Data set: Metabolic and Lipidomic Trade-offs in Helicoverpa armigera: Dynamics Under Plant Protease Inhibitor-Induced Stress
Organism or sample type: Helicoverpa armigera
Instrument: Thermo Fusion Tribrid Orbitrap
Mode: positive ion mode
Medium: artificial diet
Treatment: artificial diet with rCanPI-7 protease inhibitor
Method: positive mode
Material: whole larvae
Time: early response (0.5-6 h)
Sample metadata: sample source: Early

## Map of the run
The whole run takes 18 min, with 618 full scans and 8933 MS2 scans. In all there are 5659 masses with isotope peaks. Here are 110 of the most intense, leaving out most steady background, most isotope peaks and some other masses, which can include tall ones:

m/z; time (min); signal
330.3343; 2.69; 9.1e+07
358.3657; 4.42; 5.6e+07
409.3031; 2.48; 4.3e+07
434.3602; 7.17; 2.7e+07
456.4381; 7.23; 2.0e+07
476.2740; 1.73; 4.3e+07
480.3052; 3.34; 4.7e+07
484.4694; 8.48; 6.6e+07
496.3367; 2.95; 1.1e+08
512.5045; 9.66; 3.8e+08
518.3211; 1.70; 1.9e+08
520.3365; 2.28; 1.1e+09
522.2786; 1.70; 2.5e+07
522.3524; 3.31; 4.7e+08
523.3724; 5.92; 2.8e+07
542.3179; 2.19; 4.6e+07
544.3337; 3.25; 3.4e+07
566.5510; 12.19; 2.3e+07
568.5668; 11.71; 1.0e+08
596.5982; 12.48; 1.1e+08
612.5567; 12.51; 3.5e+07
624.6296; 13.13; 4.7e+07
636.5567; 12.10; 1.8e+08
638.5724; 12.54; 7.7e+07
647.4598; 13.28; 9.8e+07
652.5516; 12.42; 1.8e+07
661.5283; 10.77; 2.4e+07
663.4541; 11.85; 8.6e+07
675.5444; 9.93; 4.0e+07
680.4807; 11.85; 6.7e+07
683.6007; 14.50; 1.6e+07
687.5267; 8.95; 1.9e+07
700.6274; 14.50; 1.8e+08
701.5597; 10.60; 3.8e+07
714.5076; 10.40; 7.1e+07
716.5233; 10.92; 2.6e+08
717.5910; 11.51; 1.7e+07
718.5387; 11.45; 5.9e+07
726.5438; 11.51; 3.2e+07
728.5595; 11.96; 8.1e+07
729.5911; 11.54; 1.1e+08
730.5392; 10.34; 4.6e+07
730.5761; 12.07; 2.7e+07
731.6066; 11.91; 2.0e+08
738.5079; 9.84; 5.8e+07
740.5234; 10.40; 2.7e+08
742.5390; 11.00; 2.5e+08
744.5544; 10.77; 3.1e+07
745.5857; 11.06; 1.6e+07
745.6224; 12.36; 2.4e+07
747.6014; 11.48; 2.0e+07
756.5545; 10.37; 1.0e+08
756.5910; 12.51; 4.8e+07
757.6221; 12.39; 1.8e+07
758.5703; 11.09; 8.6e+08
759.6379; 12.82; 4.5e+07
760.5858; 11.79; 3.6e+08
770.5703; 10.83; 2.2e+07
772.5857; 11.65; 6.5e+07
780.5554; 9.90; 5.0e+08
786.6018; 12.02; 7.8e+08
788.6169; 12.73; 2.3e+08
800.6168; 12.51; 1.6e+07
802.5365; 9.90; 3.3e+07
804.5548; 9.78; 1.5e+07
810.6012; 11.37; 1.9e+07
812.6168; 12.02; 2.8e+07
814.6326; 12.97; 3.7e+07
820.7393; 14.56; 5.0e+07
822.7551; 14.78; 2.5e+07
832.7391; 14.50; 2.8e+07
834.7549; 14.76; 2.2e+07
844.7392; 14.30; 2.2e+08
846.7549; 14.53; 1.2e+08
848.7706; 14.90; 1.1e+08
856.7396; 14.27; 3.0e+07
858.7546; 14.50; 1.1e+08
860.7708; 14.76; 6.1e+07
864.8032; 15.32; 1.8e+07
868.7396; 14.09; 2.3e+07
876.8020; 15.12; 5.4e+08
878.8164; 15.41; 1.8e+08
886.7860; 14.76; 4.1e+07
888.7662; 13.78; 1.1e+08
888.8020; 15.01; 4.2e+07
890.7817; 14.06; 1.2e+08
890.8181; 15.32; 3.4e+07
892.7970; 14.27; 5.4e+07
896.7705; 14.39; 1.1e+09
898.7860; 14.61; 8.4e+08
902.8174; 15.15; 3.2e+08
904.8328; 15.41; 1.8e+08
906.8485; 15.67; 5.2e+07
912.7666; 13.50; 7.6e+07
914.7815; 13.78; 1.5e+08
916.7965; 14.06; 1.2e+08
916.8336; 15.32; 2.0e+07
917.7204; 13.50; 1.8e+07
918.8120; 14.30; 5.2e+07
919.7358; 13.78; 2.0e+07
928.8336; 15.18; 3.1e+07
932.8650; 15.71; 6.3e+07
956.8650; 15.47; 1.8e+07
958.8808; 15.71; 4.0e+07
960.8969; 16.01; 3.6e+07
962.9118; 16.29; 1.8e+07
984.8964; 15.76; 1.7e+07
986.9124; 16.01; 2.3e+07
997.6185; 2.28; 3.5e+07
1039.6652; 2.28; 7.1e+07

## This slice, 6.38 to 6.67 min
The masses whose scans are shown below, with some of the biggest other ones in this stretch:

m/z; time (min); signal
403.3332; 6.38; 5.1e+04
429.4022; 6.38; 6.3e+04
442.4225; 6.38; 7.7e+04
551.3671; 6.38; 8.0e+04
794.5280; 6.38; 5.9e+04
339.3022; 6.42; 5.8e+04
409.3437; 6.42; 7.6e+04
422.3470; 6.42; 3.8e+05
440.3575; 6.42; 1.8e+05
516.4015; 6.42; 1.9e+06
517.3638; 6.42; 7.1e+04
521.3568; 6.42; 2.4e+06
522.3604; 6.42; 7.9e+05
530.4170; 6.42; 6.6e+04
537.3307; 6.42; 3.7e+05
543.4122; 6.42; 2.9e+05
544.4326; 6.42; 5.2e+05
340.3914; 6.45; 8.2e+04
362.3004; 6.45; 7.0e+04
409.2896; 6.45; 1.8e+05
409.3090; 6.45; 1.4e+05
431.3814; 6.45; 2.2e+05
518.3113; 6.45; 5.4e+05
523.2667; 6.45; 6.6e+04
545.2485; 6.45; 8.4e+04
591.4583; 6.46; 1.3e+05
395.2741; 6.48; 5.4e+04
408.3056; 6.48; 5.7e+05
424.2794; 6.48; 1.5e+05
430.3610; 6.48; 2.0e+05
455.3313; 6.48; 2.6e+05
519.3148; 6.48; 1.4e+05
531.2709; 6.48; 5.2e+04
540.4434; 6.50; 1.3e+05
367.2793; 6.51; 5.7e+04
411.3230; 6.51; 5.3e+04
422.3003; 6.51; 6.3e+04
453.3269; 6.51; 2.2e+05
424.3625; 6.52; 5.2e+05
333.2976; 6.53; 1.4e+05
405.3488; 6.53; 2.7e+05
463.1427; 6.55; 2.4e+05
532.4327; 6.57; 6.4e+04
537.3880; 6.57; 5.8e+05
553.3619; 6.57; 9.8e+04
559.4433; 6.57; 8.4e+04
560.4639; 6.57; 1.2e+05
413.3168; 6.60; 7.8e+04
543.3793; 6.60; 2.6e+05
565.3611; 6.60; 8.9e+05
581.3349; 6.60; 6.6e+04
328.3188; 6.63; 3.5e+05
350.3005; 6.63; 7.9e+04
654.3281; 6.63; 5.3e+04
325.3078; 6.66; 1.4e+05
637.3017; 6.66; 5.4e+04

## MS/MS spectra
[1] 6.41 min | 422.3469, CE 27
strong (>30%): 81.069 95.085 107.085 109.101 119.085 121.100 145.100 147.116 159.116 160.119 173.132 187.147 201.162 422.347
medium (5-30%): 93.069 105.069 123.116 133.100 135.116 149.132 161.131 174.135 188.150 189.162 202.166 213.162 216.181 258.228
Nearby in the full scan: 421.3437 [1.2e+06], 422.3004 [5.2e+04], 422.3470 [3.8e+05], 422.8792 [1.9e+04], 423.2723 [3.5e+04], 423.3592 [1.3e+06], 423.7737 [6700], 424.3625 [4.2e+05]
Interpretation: Fragments with one fitting formula: 173.132 C13H17+, 161.131 C12H17+, 159.116 C12H15+, 149.132 C11H17+, 147.116 C11H15+, 145.100 C11H13+, 135.116 C10H15+, 133.100 C10H13+, 123.116 C9H15+, 121.100 C9H13+, 119.085 C9H11+, 109.101 C8H13+, 107.085 C8H11+, 105.069 C8H9+, 95.085 C7H11+, 93.069 C7H9+, 81.069 C6H9+. Formula candidates: C22H48NO6+, score 0.24. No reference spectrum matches.

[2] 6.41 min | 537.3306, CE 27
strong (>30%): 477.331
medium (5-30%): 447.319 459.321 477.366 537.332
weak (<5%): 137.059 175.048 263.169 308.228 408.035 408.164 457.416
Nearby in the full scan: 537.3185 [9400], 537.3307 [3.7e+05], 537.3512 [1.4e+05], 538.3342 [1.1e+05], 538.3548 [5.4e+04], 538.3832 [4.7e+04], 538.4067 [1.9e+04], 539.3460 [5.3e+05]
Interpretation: Best ion formula, uncertain: C32H50KO4+. This ion alone may not settle the call.

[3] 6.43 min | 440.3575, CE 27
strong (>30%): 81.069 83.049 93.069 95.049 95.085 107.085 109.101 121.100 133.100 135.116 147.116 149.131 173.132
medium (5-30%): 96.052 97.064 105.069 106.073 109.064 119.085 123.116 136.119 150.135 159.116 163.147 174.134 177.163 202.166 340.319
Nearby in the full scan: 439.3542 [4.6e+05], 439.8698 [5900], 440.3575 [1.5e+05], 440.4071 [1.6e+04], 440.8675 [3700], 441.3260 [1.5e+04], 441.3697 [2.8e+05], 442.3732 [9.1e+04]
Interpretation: Best ion formula, uncertain: C22H50NO7+. The call may need more than this one scan.
Peaks: 81.069: C6H9+ | 83.049: C5H7O+ | 93.069: C7H9+ | 95.049: C6H7O+ | 95.085: C7H11+ | 97.064: C6H9O+ | 105.069: C8H9+ | 107.085: C8H11+ | 109.064: C7H9O+ | 109.101: C8H13+ | 119.085: C9H11+ | 121.100: C9H13+ | 123.116: C9H15+ | 133.100: C10H13+ | 135.116: C10H15+ | 147.116: C11H15+ | 149.131: C11H17+ | 159.116: C12H15+ | 163.147: C12H19+ | 173.132: C13H17+ | 177.163: C13H21+ | 340.319: C21H42NO2+

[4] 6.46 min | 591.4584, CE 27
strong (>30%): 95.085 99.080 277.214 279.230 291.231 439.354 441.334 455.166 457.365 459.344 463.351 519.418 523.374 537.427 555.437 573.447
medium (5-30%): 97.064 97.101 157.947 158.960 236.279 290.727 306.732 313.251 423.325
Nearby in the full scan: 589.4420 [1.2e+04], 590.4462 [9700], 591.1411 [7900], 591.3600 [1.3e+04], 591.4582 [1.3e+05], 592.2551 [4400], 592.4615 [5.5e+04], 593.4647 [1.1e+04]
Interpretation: C36H63O6+; most likely C36H62O6 as [M+H]+. No structure assigned. This scan alone may not settle the call.
Peaks: 95.085: C7H11+ | 97.064: C6H9O+ | 97.101: C7H13+ | 99.080: C6H11O+ | 277.214: C18H29O2+ | 279.230: C18H31O2+ | 291.231: C19H31O2+ | 313.251: C22H33O+ | 457.365: C30H49O3+ | 459.344: C29H47O4+ | 519.418: C36H55O2+ | 537.427: C36H57O3+ | 555.437: C36H59O4+ | 573.447: C36H61O5+

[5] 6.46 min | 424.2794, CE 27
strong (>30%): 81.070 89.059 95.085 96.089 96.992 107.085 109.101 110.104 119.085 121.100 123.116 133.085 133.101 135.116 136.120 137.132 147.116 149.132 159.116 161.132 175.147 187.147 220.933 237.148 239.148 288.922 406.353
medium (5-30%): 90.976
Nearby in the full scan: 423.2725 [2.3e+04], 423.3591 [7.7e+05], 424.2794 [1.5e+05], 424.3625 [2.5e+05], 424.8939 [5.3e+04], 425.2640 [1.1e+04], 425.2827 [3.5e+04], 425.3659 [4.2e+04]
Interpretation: Fragments with one fitting formula: 161.132 C12H17+, 159.116 C12H15+, 149.132 C11H17+, 147.116 C11H15+, 137.132 C10H17+, 135.116 C10H15+, 133.101 C10H13+, 123.116 C9H15+, 121.100 C9H13+, 119.085 C9H11+, 109.101 C8H13+, 107.085 C8H11+, 95.085 C7H11+, 89.059 C4H9O2+, 81.070 C6H9+. Possible markers: 89.059 (polyethylene glycol unit). No formula scored well. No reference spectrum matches. The spectrum may be mixed.

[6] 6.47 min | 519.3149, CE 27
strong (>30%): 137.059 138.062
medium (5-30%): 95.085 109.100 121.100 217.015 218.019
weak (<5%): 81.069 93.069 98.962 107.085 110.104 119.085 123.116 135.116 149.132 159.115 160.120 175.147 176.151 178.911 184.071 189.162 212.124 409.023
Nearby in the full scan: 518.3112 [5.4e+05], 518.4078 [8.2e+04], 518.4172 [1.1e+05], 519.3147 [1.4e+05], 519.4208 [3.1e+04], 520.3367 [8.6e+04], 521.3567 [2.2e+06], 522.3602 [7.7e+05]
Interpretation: C26H48NO7S+; most likely C26H44O7S as [M+NH4]+. No structure assigned. What was isolated is the M+1 isotope of that ion.

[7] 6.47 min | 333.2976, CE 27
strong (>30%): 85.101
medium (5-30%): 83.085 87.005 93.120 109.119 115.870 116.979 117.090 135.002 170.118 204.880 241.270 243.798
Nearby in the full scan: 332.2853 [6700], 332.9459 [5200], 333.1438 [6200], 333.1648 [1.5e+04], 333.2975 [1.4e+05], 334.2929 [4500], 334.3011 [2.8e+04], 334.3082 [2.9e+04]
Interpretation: C19H41O4+; most likely C19H40O4 as [M+H]+. No structure assigned. This scan alone may not settle the call.
Peaks: 83.085: C6H11+ | 85.101: C6H13+ | 117.090: C6H13O2+

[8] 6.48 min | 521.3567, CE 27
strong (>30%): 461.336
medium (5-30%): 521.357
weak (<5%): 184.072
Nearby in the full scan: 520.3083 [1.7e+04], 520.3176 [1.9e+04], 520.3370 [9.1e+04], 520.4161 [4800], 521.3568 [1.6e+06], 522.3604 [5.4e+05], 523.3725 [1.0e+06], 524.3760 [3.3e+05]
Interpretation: Appears at about the same time as scan 2, and the two masses fit one molecule, C32H50O4, as [M+K]+ there and [M+Na]+ here. So this ion is probably C32H50NaO4+.
Peaks: 461.336: C30H46NaO2+ | 521.357: precursor

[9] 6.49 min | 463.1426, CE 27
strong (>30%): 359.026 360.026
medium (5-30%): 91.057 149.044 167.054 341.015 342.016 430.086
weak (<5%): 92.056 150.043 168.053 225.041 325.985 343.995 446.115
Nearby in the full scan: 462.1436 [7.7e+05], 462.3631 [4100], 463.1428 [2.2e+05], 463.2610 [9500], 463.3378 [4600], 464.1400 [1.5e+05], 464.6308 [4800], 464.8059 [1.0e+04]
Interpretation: Reads as siloxane background ion. This scan alone may not settle the call.

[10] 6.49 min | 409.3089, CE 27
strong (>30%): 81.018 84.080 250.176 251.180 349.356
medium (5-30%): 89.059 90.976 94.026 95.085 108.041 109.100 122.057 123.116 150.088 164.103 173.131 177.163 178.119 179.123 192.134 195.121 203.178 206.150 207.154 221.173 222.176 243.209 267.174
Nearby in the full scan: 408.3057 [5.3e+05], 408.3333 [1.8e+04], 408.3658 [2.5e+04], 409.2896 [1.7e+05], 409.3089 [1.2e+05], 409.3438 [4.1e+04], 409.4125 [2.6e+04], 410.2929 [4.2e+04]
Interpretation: Fragments with one fitting formula: 109.100 C8H13+, 95.085 C7H11+, 89.059 C4H9O2+, 84.080 C5H10N+. Possible markers: 89.059 (polyethylene glycol unit), 84.080 (lysine or pipecolate immonium). No formula scored well. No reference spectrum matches. The spectrum may be mixed.

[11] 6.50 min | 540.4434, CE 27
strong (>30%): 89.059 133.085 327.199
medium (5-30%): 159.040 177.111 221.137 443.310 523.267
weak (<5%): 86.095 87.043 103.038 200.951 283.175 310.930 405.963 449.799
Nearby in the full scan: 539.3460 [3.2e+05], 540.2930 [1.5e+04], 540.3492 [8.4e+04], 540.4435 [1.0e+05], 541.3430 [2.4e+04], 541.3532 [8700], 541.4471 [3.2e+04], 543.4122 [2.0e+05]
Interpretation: Tentatively CCCCCCCCCCCCCCOCCOCCOCCOCCOCCOCCOCCO or a related isomer (C28H58O8, [M+NH4]+). Likely class: Organooxygen compounds. The spectrum may be mixed.
Peaks: 87.043: C4H7O2+ | 283.175: C12H27O7+ | 327.199: C14H31O8+

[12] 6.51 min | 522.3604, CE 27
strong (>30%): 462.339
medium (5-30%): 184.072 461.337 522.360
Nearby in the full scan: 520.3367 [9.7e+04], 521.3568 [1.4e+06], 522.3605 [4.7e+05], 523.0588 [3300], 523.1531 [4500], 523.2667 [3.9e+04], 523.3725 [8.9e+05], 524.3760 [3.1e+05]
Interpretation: Composition C26H53NO7P+; not identified further. This scan alone may not settle the call.

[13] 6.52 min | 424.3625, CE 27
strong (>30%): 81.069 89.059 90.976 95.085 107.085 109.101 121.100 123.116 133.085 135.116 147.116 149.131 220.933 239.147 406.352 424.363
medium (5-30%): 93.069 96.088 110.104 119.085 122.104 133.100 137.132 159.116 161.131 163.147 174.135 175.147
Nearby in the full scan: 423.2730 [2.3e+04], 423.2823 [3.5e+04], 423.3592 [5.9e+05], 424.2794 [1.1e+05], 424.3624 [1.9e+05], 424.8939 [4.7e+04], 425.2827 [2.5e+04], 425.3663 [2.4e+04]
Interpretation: Best ion formula, uncertain: C22H50NO6+. The call may need more than this one scan.
Peaks: 81.069: C6H9+ | 93.069: C7H9+ | 95.085: C7H11+ | 107.085: C8H11+ | 109.101: C8H13+ | 119.085: C9H11+ | 121.100: C9H13+ | 123.116: C9H15+ | 133.100: C10H13+ | 135.116: C10H15+ | 137.132: C10H17+ | 147.116: C11H15+ | 149.131: C11H17+ | 159.116: C12H15+ | 161.131: C12H17+ | 163.147: C12H19+ | 175.147: C13H19+ | 239.147: C10H23O6+ | 406.352: C22H48NO5+ | 424.363: precursor

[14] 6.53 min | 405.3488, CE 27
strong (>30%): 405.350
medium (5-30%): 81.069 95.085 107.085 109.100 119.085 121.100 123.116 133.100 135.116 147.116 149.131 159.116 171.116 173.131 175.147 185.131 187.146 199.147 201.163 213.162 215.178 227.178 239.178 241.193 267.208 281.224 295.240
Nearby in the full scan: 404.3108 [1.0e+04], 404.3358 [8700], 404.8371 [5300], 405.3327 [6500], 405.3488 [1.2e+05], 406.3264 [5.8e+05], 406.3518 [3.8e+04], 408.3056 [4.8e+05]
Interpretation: Best ion formula, uncertain: C30H45+.
Peaks: 81.069: C6H9+ | 95.085: C7H11+ | 107.085: C8H11+ | 109.100: C8H13+ | 119.085: C9H11+ | 121.100: C9H13+ | 123.116: C9H15+ | 133.100: C10H13+ | 135.116: C10H15+ | 147.116: C11H15+ | 149.131: C11H17+ | 159.116: C12H15+ | 171.116: C13H15+ | 173.131: C13H17+ | 175.147: C13H19+ | 185.131: C14H17+ | 187.146: C14H19+ | 199.147: C15H19+ | 201.163: C15H21+ | 213.162: C16H21+ | 215.178: C16H23+ | 227.178: C17H23+ | 239.178: C18H23+ | 241.193: C18H25+ | 267.208: C20H27+ | 281.224: C21H29+ | 295.240: C22H31+ | 405.350: precursor

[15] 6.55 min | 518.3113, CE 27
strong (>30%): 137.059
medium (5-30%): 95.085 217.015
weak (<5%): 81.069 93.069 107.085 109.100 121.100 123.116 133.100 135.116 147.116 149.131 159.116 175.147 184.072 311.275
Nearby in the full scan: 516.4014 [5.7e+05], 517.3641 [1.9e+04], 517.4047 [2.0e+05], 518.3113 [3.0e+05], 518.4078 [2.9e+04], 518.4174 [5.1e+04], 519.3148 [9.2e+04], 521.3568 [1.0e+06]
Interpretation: Best ion formula, uncertain: C26H48NO7S+.
Peaks: 95.085: C7H11+ | 137.059: C8H9O2+ | 217.015: C8H9O5S+

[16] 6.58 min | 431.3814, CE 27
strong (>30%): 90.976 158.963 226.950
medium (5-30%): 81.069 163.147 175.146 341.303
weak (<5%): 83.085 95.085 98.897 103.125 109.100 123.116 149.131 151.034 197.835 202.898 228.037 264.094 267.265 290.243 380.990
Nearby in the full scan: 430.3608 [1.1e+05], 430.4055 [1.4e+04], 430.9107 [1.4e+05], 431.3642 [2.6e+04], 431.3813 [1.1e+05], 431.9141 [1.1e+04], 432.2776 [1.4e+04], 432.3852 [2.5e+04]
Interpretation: Fragments with one fitting formula: 163.147 C12H19+, 81.069 C6H9+. No formula scored well. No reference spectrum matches. The spectrum may be mixed.

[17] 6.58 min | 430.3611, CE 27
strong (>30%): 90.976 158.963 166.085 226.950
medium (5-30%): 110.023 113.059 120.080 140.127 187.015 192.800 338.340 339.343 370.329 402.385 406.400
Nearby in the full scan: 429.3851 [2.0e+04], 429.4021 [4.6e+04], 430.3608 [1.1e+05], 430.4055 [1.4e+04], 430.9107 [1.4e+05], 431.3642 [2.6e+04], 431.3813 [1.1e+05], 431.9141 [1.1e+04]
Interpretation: Fragments with one fitting formula: 120.080 C8H10N+, 110.023 C5H4NO2+. Possible markers: 120.080 (phenylalanine immonium). No formula scored well. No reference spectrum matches. The spectrum may be mixed.

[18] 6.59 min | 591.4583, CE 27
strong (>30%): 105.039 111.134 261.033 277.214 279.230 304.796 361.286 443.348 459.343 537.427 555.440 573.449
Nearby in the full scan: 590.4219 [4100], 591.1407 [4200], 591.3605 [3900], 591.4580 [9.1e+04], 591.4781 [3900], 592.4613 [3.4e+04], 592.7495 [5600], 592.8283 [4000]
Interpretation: C36H63O6+; most likely C36H62O6 as [M+H]+. No structure assigned. This scan alone may not settle the call.
Peaks: 277.214: C18H29O2+ | 279.230: C18H31O2+ | 443.348: C29H47O3+ | 459.343: C29H47O4+ | 537.427: C36H57O3+ | 555.440: C36H59O4+ | 573.449: C36H61O5+

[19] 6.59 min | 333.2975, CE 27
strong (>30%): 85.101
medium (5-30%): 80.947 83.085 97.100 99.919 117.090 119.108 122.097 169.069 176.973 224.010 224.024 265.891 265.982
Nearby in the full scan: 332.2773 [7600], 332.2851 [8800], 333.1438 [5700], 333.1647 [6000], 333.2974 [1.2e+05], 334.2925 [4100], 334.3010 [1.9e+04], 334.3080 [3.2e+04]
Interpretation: Best ion formula, uncertain: C19H41O4+. This scan alone may not settle the call.
Possible structures for C19H40O4 [M+H]+ (probability): 2-[2-(2-decoxypropoxy)propoxy]propan-1-ol, CCCCCCCCCCOC(C)COC(C)COC(C)CO 0.05 | 2-[2-[2-(2-propylheptoxy)propoxy]propoxy]propan-1-ol, CCCCCC(CCC)COC(C)COC(C)COC(C)CO 0.03 | 2-[2-(2-tridecoxyethoxy)ethoxy]ethanol, CCCCCCCCCCCCCOCCOCCOCCO 0.03 | not listed 0.89
Peaks: 83.085: C6H11+ | 85.101: C6H13+ | 97.100: C7H13+ | 117.090: C6H13O2+

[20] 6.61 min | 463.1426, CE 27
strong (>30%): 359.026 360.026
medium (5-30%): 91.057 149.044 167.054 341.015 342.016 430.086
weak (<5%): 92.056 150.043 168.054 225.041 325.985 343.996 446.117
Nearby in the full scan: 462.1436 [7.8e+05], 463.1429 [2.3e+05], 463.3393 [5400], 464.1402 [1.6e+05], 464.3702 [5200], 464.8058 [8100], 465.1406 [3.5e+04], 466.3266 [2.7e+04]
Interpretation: Reads as siloxane background ion. This scan alone may not settle the call.

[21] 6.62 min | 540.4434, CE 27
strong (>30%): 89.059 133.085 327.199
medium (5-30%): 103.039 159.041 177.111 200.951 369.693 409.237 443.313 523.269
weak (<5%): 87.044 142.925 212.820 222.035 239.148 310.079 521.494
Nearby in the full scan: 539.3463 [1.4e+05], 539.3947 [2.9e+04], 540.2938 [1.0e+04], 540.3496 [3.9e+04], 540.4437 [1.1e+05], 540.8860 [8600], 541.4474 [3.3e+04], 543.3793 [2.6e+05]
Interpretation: Tentatively CCCCCCCCCCCCCCOCCOCCOCCOCCOCCOCCOCCO or a related isomer (C28H58O8, [M+NH4]+). Likely class: Organooxygen compounds.
Peaks: 87.044: C4H7O2+ | 103.039: C4H7O3+ | 239.148: C10H23O6+ | 327.199: C14H31O8+

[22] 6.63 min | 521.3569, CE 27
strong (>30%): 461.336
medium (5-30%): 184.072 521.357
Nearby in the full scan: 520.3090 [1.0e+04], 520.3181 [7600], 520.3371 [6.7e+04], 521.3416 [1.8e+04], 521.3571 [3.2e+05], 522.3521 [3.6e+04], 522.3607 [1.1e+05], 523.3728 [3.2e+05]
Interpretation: This mass peaks at the same time as that of scan 2, and together they fit one molecule, C32H50O4, as [M+K]+ there and [M+Na]+ here. That would make the ion C32H50NaO4+.
Peaks: 461.336: C30H46NaO2+ | 521.357: precursor

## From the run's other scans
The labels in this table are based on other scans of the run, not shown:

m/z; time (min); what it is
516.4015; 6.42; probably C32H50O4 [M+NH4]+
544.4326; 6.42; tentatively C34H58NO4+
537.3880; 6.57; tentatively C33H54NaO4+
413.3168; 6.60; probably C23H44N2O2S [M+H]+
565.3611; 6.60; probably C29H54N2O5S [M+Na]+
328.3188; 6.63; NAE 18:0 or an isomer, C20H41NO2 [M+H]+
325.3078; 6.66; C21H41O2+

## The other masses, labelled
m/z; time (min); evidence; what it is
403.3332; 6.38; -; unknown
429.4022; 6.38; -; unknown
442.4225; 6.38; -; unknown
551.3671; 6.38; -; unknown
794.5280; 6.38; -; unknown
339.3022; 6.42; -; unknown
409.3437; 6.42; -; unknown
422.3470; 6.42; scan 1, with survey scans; probably an isotope peak of 421.3437
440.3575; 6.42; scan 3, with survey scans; probably an isotope peak of 439.3541, and not the ion that its scan alone suggests
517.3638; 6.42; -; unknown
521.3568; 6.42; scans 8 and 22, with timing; probably [M+Na]+ of the molecule that gives 516.4015 (C32H50O4)
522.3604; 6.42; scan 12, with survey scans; probably an isotope peak of 521.3568, and not the ion that its scan alone suggests
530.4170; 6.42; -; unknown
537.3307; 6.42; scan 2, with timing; probably [M+K]+ of the molecule that gives 516.4015 (C32H50O4)
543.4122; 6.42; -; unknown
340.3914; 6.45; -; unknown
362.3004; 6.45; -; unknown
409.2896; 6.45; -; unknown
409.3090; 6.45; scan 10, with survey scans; probably an isotope peak of 408.3056
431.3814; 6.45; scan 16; unknown
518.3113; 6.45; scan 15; tentatively C26H48NO7S+, which with 523.2667 and 545.2485 fits [M+NH4]+ of C26H44O7S
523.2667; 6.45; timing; probably [M+Na]+ of the molecule that gives 518.3113 (tentatively C26H44O7S)
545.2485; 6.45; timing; probably [M+2Na-H]+ of the molecule that gives 518.3113 (tentatively C26H44O7S)
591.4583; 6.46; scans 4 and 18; probably C36H62O6 [M+H]+
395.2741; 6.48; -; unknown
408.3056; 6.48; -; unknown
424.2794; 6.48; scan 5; unknown
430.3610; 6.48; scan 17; unknown
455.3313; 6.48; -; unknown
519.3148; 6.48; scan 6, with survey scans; probably an isotope peak of 518.3113
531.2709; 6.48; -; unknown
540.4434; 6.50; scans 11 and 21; tentatively CCCCCCCCCCCCCCOCCOCCOCCOCCOCCOCCOCCO or an isomer, C28H58O8 [M+NH4]+ (the spectrum may be mixed), usually a lab contaminant
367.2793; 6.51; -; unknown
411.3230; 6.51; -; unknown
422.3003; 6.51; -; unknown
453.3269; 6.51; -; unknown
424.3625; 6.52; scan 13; tentatively C22H50NO6+
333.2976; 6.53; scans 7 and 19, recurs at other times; probably C19H40O4 [M+H]+ (perhaps background, or a peak's tail)
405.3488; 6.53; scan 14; tentatively C30H45+
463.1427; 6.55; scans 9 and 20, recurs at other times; probably a siloxane background ion (perhaps background, or a peak's tail)
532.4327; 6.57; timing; probably [M+NH4]+ of the molecule that gives 537.3880 (tentatively C33H54O4)
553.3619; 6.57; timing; probably [M+K]+ of the molecule that gives 537.3880 (tentatively C33H54O4)
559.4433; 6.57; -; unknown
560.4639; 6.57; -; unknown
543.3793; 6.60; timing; probably [M+H]+ of the molecule that gives 565.3611 (C29H54N2O5S)
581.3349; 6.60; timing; probably [M+K]+ of the molecule that gives 565.3611 (C29H54N2O5S)
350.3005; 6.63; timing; probably [M+Na]+ of the molecule that gives 328.3188 (NAE 18:0 or an isomer)
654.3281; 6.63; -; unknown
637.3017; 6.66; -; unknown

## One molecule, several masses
- At 6.42 min, 3 masses probably come from one molecule, C32H50O4: 516.4015 [M+NH4]+, 521.3568 [M+Na]+ and 537.3307 [M+K]+.
- At 6.45 min, 3 masses probably come from one molecule, C26H44O7S: 518.3113 [M+NH4]+, 523.2667 [M+Na]+ and 545.2485 [M+2Na-H]+.
- At 6.57 min, 3 masses probably come from one molecule, C33H54O4: 537.3880 [M+Na]+, 532.4327 [M+NH4]+ and 553.3619 [M+K]+.
- At 6.60 min, 3 masses probably come from one molecule, C29H54N2O5S: 565.3611 [M+Na]+, 543.3793 [M+H]+ and 581.3349 [M+K]+.
- At 6.63 min, 2 masses probably come from one molecule, NAE 18:0 or an isomer (C20H41NO2): 328.3188 [M+H]+ and 350.3005 [M+Na]+.